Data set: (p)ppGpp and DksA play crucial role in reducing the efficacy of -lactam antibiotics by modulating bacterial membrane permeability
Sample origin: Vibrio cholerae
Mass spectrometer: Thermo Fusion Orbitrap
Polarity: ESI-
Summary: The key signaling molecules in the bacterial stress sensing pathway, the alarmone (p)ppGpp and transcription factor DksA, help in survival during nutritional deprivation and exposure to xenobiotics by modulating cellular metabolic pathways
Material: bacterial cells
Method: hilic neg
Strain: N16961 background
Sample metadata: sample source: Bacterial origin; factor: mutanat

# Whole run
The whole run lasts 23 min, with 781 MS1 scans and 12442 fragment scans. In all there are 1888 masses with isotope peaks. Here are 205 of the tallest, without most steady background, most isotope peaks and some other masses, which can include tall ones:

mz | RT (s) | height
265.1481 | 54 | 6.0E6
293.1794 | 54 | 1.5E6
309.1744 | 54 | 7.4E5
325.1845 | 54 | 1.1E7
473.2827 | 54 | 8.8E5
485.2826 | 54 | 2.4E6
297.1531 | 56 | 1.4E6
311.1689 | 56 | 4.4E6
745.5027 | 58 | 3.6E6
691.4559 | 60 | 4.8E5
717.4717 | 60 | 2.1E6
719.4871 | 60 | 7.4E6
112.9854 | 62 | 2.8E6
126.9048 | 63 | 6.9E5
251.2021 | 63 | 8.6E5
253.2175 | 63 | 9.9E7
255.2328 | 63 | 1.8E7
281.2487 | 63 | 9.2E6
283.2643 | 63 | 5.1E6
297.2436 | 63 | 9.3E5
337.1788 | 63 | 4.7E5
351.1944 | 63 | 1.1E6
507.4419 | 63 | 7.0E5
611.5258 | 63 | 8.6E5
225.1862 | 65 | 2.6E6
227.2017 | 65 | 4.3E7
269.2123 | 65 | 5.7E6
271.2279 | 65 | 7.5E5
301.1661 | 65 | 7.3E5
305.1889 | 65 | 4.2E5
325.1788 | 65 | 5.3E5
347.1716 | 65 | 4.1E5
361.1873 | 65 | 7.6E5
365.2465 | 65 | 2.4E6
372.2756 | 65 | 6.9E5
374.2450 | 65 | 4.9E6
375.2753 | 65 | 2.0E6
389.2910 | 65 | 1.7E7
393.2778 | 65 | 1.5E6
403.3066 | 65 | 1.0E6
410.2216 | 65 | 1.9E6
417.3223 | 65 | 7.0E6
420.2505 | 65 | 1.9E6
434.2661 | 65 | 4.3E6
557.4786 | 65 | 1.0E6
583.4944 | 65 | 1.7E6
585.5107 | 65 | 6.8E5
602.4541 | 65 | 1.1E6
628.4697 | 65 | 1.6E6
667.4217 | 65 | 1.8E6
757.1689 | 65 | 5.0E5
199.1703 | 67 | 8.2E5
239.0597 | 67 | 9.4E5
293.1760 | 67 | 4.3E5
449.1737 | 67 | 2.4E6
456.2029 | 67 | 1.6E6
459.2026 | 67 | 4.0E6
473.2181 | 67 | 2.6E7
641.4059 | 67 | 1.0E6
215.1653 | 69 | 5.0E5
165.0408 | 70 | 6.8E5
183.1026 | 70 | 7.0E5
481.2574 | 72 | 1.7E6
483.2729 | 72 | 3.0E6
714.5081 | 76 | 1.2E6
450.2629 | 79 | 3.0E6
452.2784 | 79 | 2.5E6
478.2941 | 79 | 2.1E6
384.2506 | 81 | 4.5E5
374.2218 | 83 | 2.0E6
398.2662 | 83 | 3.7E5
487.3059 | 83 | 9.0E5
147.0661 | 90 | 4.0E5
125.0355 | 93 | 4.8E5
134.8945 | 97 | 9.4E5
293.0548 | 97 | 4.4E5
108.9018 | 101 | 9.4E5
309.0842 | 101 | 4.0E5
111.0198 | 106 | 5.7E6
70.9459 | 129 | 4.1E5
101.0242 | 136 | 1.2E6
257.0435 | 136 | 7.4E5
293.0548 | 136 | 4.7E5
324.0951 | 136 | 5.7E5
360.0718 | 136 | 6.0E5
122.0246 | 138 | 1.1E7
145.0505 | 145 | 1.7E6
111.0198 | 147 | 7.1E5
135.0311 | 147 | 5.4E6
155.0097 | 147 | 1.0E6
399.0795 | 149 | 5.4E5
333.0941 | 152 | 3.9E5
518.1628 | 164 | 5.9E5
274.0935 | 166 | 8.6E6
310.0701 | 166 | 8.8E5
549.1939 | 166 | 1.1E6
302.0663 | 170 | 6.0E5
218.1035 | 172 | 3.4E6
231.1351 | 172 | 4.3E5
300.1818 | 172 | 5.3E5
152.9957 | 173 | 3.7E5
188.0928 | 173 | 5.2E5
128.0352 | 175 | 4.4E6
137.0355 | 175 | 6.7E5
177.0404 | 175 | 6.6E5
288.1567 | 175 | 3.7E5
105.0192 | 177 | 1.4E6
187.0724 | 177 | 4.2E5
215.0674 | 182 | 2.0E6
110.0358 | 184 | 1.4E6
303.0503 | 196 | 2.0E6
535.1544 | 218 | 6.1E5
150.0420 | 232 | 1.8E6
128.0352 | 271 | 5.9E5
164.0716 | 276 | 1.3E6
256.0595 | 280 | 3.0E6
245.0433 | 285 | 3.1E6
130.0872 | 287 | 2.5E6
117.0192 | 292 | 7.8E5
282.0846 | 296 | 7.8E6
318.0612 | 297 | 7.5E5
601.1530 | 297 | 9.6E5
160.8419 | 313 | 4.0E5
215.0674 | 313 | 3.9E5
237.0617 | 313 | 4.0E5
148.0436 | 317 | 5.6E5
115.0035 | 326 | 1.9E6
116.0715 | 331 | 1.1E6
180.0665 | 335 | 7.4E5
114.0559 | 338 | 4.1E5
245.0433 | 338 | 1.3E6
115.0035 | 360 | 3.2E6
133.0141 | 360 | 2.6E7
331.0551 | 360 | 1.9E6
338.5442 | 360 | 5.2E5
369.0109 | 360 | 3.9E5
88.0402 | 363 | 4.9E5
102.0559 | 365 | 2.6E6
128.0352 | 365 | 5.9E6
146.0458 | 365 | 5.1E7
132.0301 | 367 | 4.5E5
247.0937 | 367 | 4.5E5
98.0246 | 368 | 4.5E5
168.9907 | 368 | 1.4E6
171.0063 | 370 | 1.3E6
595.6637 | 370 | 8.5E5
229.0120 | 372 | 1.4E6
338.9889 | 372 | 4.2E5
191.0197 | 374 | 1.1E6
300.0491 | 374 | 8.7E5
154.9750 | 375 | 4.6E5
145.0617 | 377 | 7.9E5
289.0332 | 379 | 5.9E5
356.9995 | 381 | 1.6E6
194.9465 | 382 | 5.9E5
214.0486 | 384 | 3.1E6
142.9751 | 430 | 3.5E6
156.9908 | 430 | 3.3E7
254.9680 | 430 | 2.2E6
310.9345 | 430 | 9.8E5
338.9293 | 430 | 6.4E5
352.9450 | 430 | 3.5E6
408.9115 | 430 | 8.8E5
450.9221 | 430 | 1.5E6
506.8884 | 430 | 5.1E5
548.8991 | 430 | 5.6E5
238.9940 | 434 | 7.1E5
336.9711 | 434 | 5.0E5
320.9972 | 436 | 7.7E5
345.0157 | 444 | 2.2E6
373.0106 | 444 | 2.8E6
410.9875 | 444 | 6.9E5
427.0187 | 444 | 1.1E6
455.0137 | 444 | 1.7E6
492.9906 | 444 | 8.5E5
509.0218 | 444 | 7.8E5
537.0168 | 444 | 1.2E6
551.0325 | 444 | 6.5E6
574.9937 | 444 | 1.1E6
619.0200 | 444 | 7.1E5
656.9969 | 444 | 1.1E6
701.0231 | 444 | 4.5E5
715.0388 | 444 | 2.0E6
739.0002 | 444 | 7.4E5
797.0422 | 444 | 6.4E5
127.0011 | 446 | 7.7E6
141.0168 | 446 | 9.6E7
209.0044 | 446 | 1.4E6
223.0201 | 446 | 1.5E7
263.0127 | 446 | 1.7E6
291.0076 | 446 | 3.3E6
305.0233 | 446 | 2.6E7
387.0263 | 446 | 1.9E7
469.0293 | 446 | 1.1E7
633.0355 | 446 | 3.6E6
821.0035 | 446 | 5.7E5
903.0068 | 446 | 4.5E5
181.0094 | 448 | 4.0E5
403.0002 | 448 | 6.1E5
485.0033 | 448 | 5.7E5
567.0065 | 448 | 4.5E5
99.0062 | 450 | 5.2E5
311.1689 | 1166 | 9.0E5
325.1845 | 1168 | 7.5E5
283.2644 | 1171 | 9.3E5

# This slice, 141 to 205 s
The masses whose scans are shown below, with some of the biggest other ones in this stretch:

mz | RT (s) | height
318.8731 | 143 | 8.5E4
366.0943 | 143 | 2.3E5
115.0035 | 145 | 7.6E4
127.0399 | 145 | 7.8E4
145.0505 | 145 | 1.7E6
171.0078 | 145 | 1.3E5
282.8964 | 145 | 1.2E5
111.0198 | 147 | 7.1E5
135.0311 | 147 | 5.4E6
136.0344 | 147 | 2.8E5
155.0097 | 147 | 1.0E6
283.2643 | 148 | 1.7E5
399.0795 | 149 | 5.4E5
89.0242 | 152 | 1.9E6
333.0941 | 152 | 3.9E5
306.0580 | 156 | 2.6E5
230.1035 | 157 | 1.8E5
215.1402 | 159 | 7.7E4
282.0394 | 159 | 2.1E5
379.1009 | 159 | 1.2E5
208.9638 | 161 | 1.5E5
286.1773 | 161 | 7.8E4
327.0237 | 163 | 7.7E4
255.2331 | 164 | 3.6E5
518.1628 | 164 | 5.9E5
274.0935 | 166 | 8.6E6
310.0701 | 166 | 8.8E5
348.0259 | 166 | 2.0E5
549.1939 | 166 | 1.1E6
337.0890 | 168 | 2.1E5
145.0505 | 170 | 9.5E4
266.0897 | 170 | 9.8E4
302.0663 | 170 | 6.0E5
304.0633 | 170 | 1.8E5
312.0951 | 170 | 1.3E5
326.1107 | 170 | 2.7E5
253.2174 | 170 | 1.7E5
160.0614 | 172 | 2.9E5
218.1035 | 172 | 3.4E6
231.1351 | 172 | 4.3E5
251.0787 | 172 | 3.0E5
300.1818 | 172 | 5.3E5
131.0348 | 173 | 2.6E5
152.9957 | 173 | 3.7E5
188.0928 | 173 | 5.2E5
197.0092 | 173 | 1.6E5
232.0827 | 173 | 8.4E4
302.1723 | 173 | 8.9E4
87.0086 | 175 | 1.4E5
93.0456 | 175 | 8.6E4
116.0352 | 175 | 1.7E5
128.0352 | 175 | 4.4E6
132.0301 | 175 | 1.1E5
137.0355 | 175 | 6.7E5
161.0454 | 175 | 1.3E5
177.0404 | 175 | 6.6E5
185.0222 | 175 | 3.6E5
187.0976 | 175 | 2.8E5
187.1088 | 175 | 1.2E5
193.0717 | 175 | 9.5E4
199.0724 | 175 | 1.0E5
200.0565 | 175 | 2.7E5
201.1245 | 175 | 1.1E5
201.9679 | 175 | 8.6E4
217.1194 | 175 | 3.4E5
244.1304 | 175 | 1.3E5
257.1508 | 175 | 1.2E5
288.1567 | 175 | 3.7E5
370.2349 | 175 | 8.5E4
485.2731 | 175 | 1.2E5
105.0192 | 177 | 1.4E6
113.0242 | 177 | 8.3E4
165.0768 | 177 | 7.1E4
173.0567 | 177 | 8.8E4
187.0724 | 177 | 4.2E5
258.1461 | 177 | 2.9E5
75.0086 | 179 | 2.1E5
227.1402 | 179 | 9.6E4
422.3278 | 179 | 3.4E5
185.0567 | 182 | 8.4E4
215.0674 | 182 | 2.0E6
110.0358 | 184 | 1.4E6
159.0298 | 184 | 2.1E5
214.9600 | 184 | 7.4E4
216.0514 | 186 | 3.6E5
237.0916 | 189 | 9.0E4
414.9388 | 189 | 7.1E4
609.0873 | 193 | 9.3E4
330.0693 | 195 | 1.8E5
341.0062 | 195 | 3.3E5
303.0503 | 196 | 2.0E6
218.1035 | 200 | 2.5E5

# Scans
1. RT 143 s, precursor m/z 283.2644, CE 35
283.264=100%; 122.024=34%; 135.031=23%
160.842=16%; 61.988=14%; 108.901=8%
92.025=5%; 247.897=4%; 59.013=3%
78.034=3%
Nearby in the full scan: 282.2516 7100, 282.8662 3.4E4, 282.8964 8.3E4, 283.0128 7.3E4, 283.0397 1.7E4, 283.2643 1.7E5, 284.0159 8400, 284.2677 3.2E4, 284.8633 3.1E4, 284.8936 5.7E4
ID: Best ion formula, uncertain: C18H35O2-. The spectrum may be mixed.

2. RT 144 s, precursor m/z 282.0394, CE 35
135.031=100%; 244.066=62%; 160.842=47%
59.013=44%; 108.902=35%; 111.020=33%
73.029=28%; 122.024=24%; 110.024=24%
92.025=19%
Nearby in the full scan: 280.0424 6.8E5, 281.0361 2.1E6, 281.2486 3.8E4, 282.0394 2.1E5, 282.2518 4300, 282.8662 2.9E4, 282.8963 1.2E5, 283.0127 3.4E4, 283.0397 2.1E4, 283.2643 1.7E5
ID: Unknown.

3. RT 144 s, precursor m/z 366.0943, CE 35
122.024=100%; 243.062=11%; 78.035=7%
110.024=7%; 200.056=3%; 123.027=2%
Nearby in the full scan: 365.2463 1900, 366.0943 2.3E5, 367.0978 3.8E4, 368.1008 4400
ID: Best formula C15H17N3O8 as [M-H]-; not identified further.

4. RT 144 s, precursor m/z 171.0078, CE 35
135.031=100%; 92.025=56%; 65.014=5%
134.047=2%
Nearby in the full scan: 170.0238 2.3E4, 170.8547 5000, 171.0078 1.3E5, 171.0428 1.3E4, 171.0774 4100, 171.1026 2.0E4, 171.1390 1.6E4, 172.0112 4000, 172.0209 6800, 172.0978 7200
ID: The ion is C5H4ClN4O-.

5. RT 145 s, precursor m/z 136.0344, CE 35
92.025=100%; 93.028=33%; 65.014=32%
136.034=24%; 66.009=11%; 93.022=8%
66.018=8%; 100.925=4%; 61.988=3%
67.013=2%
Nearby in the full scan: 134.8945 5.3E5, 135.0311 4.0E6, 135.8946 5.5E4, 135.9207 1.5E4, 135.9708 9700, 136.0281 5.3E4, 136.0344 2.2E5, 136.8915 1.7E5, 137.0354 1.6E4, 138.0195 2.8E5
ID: Likely formula C5H4N4O ([M-H]-, ion C5H3N4O-). What was isolated is the M+1 isotope of that ion.

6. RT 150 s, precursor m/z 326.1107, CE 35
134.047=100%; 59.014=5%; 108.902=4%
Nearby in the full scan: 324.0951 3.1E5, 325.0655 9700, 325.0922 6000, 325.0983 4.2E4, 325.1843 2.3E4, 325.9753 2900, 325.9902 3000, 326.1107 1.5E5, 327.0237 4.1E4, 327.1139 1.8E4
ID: Fragment formulas: 134.047 C5H4N5-, 59.014 C2H3O2-. [M+CH3COO]- of C10H13N5O4, probably Adenosine, Nc1ncnc2c1ncn2C1OC(CO)C(O)C1O.
Structure candidates for C10H13N5O4 [M+CH3COO]-, most likely first:
- Adenosine, Nc1ncnc2c1ncn2C1OC(CO)C(O)C1O: 72%
- other: 28%

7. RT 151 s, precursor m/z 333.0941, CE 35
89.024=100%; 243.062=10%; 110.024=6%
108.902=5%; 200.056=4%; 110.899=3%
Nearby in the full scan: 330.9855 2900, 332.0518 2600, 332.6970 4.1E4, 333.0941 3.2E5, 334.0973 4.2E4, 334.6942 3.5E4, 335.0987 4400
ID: Assigned product ions: 243.062 C9H11N2O6-, 200.056 C8H10NO5-, 110.024 C5H4NO2-, 89.024 C3H5O3-. Best ion formula, uncertain: C12H17N2O9-.

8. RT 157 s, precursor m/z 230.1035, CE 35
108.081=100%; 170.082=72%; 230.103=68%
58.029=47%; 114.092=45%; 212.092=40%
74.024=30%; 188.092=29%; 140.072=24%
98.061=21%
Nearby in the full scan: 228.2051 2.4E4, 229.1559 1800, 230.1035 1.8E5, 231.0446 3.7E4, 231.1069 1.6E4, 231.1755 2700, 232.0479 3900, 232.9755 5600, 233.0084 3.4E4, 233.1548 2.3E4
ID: The ion is C10H16NO5-.

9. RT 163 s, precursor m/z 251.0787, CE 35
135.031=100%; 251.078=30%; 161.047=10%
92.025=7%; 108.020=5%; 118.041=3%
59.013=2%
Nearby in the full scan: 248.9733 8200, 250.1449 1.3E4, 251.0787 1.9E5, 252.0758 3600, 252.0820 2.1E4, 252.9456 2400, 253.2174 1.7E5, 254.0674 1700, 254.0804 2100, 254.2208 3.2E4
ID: Deoxyinosine, C10H12N4O4, [M-H]-, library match (level 2). SMILES O=c1[nH]cnc2c1ncn2C1CC(O)C(CO)O1

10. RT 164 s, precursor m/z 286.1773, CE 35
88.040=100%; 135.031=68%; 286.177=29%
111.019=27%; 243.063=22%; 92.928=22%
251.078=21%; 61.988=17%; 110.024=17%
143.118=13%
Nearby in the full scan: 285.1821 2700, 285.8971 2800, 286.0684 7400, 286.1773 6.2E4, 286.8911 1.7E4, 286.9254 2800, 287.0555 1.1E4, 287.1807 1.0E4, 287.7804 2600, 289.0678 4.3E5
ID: The ion is C13H24N3O4-.

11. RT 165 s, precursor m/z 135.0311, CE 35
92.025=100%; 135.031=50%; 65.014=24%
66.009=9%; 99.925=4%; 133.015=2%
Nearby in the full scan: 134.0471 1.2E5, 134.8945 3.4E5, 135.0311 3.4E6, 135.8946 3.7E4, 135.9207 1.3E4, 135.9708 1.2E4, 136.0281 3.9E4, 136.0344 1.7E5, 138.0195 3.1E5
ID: Fragments: 92.025 C4H2N3-, 65.014 C3HN2-. The ion is C5H3N4O-. Likely class: Imidazopyrimidines.

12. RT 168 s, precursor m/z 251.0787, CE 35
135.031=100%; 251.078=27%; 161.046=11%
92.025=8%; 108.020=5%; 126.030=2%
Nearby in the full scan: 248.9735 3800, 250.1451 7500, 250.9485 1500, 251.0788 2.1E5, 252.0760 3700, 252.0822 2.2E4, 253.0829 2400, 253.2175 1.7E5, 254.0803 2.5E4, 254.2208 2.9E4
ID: Assigned ions: 161.046 C7H5N4O-, 135.031 C5H3N4O-, 92.025 C4H2N3-. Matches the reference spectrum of Deoxyinosine. Formula C10H12N4O4, ion [M-H]-, structure [nH]1cnc2c(ncn2C2CC(O)C(CO)O2)c1=O.

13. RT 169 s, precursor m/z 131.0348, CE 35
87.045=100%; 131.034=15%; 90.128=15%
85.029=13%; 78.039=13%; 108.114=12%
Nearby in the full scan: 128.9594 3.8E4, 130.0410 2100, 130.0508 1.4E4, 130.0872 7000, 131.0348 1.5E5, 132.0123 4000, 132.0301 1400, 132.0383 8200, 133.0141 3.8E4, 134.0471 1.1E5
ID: Assigned ions: 87.045 C4H7O2-, 85.029 C4H5O2-. The ion is C5H7O4-.

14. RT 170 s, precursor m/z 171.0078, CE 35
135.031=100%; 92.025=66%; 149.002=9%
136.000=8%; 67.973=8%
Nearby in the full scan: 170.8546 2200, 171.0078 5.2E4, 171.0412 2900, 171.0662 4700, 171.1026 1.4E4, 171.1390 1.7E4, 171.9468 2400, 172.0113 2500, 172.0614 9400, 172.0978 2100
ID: The ion is C5H4ClN4O-.

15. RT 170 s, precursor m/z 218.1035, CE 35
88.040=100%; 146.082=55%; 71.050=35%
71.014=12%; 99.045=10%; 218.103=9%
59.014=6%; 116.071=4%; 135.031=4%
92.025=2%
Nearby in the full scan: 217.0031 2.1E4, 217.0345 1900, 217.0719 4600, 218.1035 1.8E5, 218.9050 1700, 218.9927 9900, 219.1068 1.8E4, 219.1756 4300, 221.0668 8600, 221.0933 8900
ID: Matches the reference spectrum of pantothenic acid. Formula C9H17NO5, ion [M-H]-, structure CC(C)(CO)C(O)C(=O)NCCC(=O)O. Isomers are not excluded.

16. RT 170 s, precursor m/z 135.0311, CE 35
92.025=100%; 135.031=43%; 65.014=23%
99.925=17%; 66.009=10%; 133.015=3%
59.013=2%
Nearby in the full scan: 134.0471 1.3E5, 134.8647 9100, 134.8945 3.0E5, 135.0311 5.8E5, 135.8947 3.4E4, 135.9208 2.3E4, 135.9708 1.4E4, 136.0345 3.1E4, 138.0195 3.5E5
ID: The ion is C5H3N4O-.

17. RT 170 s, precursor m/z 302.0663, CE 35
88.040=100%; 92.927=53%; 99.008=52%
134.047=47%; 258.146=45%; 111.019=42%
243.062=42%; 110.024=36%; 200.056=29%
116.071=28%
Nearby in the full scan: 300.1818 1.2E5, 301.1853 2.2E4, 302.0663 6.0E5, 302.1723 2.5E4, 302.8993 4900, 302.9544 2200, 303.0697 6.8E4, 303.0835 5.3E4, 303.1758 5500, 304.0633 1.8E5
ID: This mass peaks at the same time as that of scan 6, and together they fit one molecule, C10H13N5O4, as [M+CH3COO]- there and [M+Cl]- here. Tentatively Adenosine, Nc1ncnc2c1ncn2C1OC(CO)C(O)C1O (C10H13N5O4, [M+Cl]-). A better scan would help confirm this.
Structure candidates for C10H13N5O4 [M+Cl]-, most likely first:
- Adenosine, Nc1ncnc2c1ncn2C1OC(CO)C(O)C1O: 51%
- Nc1nncc2c1ncn2C1OC(CO)C(O)C1O: 3%
- other: 46%

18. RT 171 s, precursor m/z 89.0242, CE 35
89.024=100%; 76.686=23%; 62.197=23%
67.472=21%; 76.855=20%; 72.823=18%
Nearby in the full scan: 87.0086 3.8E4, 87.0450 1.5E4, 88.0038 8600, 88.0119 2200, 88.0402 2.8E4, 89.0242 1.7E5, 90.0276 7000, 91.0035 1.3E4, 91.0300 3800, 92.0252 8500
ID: The ion is C3H5O3-. A better scan would help confirm this. Some main peaks are unassigned, so the spectrum may be mixed.

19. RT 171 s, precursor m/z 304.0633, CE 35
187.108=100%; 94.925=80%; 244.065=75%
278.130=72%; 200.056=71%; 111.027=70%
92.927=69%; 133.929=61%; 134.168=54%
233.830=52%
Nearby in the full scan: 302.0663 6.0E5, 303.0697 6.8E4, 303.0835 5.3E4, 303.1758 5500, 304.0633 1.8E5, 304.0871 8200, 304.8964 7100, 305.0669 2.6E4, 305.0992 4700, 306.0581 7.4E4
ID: Best ion formula, uncertain: C10H13ClN5O4-. What was isolated is the M+2 isotope of that ion.

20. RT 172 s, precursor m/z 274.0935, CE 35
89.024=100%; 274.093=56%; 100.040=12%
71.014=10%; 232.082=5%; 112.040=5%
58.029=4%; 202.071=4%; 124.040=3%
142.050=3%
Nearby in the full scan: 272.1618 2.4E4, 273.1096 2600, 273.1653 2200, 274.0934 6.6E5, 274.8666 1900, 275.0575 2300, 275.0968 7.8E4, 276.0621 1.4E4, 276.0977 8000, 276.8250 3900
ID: The ion is C11H16NO7-. Possibly formed in the source.

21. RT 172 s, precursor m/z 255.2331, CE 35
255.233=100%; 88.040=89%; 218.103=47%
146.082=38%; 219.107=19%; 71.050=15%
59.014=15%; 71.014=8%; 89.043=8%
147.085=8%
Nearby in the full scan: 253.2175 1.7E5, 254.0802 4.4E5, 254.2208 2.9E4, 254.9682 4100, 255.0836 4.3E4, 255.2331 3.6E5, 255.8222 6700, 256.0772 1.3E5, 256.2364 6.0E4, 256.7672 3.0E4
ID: Assigned product ions: 71.050 C4H7O-, 71.014 C3H3O2-, 59.014 C2H3O2-. Likely formula C16H32O2 ([M-H]-, ion C16H31O2-). Some main peaks are unassigned, so the spectrum may be mixed.

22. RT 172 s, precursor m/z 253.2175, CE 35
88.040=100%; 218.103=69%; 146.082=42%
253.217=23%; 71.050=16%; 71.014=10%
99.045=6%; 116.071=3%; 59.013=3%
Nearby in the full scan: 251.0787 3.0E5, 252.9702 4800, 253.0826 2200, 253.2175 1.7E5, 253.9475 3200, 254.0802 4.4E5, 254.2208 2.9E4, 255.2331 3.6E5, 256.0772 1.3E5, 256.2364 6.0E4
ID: The ion is C16H29O2-. Some main peaks are unassigned, so the spectrum may be mixed.

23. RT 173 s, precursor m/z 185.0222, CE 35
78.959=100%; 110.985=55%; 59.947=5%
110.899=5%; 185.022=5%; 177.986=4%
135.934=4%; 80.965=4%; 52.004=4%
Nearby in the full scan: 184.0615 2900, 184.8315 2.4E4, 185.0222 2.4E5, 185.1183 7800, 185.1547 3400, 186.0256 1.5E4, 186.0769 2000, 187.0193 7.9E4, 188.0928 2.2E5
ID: The ion is C4H10O6P-.

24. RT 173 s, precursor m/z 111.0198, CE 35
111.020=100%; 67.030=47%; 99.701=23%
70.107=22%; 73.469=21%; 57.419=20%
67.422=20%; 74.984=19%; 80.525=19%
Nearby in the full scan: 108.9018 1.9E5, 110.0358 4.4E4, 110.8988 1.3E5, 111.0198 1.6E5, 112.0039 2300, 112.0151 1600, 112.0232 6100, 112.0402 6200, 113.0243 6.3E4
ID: The ion is C4H3N2O2-. A better scan would help confirm this.

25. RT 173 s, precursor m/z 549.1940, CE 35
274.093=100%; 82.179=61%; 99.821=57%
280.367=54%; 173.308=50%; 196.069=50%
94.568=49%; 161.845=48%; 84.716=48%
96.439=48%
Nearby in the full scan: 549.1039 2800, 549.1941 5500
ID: Appears at about the same time as scan 20, and together they fit one molecule, C11H17NO7, as [M-H]- there and [2M-H]- here. The ion is then C22H33N2O14-.

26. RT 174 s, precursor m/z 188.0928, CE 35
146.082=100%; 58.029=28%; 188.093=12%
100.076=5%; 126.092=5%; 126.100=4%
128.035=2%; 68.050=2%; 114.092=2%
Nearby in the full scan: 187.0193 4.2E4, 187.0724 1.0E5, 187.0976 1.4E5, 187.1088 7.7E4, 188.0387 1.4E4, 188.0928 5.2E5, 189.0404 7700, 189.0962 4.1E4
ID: Fragment formulas: 146.082 C6H12NO3-, 126.092 C7H12NO-, 100.076 C5H10NO-, 58.029 C2H4NO-. Likely formula C8H15NO4 ([M-H]-, ion C8H14NO4-). Likely class: Carboxylic acids and derivatives.

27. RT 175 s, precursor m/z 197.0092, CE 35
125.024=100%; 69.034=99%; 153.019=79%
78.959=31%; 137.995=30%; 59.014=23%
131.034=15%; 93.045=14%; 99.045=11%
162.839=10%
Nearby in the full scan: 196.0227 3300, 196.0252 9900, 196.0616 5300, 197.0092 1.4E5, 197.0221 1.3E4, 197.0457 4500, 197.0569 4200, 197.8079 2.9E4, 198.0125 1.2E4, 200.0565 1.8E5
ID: Assigned product ions: 153.019 C7H5O4-, 125.024 C6H5O3-. Likely formula C8H6O6 ([M-H]-, ion C8H5O6-).

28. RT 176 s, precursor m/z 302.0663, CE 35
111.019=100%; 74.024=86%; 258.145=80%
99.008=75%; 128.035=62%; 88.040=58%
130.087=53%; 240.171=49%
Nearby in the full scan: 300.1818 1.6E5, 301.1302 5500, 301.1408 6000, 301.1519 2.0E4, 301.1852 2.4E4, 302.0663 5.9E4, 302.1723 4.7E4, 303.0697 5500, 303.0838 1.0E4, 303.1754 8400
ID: This mass peaks at the same time as that of scan 6, and the two masses fit one molecule, C10H13N5O4, as [M+CH3COO]- there and [M+Cl]- here. That would make the ion C10H13ClN5O4-.

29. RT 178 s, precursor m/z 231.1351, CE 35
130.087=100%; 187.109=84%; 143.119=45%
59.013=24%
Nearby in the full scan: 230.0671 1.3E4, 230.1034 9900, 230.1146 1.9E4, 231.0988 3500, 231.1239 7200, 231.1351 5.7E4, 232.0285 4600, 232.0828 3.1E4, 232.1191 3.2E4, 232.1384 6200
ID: Likely formula C10H20N2O4 ([M-H]-, ion C10H19N2O4-).
Structure candidates for C10H20N2O4 [M-H]-, most likely first:
- Threonylleucine, CC(C)CC(NC(=O)C(N)C(C)O)C(=O)O: 16%
- Thr-Ile, CCC(C)C(NC(=O)C(N)C(C)O)C(=O)O: 10%
- other: 74%

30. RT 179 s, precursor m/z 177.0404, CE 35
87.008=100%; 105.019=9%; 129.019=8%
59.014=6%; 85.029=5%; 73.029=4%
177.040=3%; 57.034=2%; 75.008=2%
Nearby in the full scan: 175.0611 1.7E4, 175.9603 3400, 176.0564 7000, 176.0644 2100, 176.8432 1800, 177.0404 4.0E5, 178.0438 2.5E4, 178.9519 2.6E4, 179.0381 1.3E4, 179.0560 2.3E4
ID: Characteristic ions: 59.014 acetate or sugar cross-ring ion. 2-keto-3-deoxy-d-gluconic acid, C6H10O6, [M-H]-, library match (level 2). SMILES O=C(O)C(=O)CC(O)C(O)CO

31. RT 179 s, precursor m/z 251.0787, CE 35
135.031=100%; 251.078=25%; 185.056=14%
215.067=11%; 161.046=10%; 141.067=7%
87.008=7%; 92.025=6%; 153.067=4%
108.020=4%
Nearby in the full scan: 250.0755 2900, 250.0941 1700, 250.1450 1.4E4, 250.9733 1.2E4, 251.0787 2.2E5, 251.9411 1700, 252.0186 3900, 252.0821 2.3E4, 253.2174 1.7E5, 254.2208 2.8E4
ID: Likely formula C10H12N4O4 ([M-H]-, ion C10H11N4O4-).
Structure candidates for C10H12N4O4 [M-H]-, most likely first:
- Deoxyinosine, O=c1[nH]cnc2c1ncn2C1CC(O)C(CO)O1: 26%
- other: 74%

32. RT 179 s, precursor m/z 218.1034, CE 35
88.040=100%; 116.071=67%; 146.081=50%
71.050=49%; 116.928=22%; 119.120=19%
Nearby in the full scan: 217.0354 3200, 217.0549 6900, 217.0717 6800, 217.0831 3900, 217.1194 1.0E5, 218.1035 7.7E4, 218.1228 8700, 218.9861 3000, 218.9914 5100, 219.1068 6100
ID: The ion is C9H16NO5-.

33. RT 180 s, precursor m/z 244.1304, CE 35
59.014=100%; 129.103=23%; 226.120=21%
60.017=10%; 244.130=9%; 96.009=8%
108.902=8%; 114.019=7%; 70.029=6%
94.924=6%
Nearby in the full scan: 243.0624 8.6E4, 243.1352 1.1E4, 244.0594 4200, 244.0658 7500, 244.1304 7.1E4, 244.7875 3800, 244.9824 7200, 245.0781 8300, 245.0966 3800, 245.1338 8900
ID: Assigned ions: 226.120 C10H16N3O3-, 129.103 C6H13N2O-, 59.014 C2H3O2-. The ion is C10H18N3O4-.

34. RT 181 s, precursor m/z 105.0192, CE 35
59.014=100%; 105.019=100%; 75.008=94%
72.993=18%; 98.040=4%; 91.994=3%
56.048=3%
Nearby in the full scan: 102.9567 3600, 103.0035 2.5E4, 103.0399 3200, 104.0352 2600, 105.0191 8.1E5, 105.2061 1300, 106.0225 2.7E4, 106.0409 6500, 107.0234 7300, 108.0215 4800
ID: The ion is C3H5O4-.

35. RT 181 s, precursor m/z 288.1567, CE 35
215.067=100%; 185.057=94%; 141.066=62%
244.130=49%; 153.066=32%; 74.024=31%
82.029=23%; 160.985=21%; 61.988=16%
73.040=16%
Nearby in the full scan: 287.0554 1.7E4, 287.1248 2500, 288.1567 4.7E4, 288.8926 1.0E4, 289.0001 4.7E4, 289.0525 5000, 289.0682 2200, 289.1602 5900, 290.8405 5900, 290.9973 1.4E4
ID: Peaks explained: 215.067 C8H11N2O5-, 185.057 C7H9N2O4-, 141.066 C6H9N2O2-. The ion is C12H22N3O5-.

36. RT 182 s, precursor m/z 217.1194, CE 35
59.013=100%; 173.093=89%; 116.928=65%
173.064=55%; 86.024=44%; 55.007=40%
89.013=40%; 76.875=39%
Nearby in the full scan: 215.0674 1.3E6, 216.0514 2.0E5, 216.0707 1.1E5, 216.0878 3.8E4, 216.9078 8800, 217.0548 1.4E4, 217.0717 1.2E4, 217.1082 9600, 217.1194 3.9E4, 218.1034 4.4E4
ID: Assigned product ions: 173.093 C7H13N2O3-, 86.024 C3H4NO2-, 59.013 C2H3O2-. The ion is C9H17N2O4-.

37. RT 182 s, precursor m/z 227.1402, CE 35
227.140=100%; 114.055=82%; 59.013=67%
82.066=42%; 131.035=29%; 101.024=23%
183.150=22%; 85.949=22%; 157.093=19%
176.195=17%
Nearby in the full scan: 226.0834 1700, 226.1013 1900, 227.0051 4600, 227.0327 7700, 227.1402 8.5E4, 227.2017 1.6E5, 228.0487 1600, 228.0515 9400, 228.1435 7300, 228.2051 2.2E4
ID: Likely formula C11H20N2O3 ([M-H]-, ion C11H19N2O3-).
Structure candidates for C11H20N2O3 [M-H]-, most likely first:
- H-Ile-Pro-OH, CCC(C)C(N)C(=O)N1CCCC1C(=O)O: 6%
- Leucylproline, CC(C)CC(N)C(=O)N1CCCC1C(=O)O: 6%
- other: 88%

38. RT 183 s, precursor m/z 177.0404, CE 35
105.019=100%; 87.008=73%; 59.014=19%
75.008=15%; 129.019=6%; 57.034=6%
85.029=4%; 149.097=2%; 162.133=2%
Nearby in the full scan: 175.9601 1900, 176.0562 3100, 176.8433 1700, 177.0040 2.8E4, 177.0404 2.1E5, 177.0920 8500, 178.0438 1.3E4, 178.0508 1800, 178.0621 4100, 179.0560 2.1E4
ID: The ion is C6H9O6-. Another ion of the same compound would help confirm this.

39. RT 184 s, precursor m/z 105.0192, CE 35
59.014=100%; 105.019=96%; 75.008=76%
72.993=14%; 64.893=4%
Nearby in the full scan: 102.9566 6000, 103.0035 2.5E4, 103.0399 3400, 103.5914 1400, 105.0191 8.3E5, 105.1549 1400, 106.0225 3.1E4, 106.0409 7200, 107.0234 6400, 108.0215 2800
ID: Peaks explained: 75.008 C2H3O3-, 72.993 C2HO3-, 59.014 C2H3O2-. The ion is C3H5O4-.

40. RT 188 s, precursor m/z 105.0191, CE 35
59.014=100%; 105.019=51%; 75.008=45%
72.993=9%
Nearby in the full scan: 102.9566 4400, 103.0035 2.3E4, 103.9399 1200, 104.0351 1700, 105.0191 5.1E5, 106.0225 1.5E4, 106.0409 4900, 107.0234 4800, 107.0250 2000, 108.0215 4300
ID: The ion is C3H5O4-.

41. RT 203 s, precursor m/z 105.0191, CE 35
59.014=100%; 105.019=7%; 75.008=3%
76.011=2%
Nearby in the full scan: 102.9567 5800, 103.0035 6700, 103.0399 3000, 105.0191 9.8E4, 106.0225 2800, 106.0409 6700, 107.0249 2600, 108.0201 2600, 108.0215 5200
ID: The ion is C3H5O4-.

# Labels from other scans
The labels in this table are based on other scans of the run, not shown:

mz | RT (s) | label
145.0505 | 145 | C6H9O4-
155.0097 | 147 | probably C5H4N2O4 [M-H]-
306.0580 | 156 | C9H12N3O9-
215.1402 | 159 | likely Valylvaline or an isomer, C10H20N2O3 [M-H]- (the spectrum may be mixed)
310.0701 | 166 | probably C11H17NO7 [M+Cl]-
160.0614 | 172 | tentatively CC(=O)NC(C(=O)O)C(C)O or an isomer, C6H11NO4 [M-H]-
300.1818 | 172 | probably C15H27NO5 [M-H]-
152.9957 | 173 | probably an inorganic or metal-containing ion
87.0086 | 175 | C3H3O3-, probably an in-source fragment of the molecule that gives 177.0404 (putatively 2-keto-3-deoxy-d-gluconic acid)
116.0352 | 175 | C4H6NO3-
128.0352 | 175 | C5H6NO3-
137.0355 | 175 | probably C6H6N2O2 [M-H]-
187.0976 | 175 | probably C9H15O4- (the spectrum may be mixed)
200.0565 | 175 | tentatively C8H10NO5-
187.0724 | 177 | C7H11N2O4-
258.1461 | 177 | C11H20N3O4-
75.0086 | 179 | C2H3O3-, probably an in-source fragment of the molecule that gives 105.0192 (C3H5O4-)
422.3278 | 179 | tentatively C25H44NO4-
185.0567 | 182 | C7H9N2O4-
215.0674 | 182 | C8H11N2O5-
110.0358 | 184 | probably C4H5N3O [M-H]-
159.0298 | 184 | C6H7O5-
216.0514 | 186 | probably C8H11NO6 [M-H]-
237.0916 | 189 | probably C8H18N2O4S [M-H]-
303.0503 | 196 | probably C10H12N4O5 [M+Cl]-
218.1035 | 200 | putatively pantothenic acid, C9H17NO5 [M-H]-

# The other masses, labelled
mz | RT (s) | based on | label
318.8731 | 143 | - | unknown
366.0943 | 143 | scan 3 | probably C15H17N3O8 [M-H]-
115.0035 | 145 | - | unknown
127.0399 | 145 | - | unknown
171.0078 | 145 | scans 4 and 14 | C5H4ClN4O-
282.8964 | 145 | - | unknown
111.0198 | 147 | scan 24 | probably C4H3N2O2-
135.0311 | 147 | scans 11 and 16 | C5H3N4O-
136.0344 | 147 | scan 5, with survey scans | probably an isotope peak of 135.0311
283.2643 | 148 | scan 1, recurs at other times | tentatively C18H35O2- (the spectrum may be mixed) (perhaps background, or a peak's tail)
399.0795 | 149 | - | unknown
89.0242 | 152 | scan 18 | probably C3H5O3- (the spectrum may be mixed)
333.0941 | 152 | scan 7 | tentatively C12H17N2O9-
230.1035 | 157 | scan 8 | C10H16NO5-
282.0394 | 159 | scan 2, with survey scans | probably an isotope peak of 279.0391
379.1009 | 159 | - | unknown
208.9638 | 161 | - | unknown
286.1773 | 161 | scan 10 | C13H24N3O4-
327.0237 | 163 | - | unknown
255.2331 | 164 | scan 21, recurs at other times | probably C16H32O2 [M-H]- (the spectrum may be mixed) (perhaps background, or a peak's tail)
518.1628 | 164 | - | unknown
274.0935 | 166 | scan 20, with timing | probably [M-H]- of the molecule that gives 310.0701 (C11H17NO7)
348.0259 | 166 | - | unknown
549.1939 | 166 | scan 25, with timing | probably [2M-H]- of the molecule that gives 310.0701 (C11H17NO7)
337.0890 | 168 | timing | probably [M+NO3]- of the molecule that gives 310.0701 (C11H17NO7)
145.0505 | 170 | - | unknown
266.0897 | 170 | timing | probably [M-H]- of the molecule that gives 326.1107 (likely Adenosine)
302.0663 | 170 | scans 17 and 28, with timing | probably [M+Cl]- of the molecule that gives 326.1107 (likely Adenosine)
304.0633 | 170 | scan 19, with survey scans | probably an isotope peak of 302.0663
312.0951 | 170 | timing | probably [M+HCOO]- of the molecule that gives 326.1107 (likely Adenosine)
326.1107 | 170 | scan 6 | likely Adenosine, C10H13N5O4 [M+CH3COO]-
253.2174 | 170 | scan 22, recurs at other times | probably C16H29O2- (the spectrum may be mixed) (perhaps background, or a peak's tail)
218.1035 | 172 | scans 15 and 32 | putatively pantothenic acid, C9H17NO5 [M-H]-
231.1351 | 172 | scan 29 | probably C10H20N2O4 [M-H]-
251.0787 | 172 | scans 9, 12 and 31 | putatively Deoxyinosine, C10H12N4O4 [M-H]-
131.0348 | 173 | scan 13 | C5H7O4-
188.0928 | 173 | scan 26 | probably C8H15NO4 [M-H]-
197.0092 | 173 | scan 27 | probably C8H6O6 [M-H]-
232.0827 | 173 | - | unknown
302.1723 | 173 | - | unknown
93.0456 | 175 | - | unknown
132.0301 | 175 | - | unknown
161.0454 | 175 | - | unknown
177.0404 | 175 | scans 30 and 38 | putatively 2-keto-3-deoxy-d-gluconic acid, C6H10O6 [M-H]-
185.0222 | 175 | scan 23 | C4H10O6P-
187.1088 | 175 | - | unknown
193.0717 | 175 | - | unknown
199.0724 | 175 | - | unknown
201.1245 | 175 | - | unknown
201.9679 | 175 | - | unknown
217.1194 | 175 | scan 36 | C9H17N2O4-
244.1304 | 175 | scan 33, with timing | C10H18N3O4-, probably an in-source fragment of the molecule that gives 288.1567 (C12H22N3O5-)
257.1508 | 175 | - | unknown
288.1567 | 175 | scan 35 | C12H22N3O5-
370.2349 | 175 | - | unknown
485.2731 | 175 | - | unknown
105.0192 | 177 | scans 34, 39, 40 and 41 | C3H5O4-
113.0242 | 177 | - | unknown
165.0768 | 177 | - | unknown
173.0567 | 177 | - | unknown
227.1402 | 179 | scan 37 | probably C11H20N2O3 [M-H]-
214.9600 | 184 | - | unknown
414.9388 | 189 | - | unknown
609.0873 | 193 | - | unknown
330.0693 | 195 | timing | probably [M+NO3]- of the molecule that gives 303.0503 (C10H12N4O5)
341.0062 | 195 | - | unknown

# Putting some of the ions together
- At 166 s, 4 masses probably come from one molecule, C11H17NO7: 310.0701 [M+Cl]-, 274.0935 [M-H]-, 337.0890 [M+NO3]- and 549.1939 [2M-H]-.
- At 170 s, 4 masses probably come from one molecule, likely Adenosine (C10H13N5O4): 326.1107 [M+CH3COO]-, 266.0897 [M-H]-, 312.0951 [M+HCOO]- and 302.0663 [M+Cl]-.
- At 175 s, 2 masses probably come from one molecule, putatively 2-keto-3-deoxy-d-gluconic acid (C6H10O6): 177.0404 [M-H]- and 87.0086 fragment.
- At 196 s, 2 masses probably come from one molecule, C10H12N4O5: 303.0503 [M+Cl]- and 330.0693 [M+NO3]-.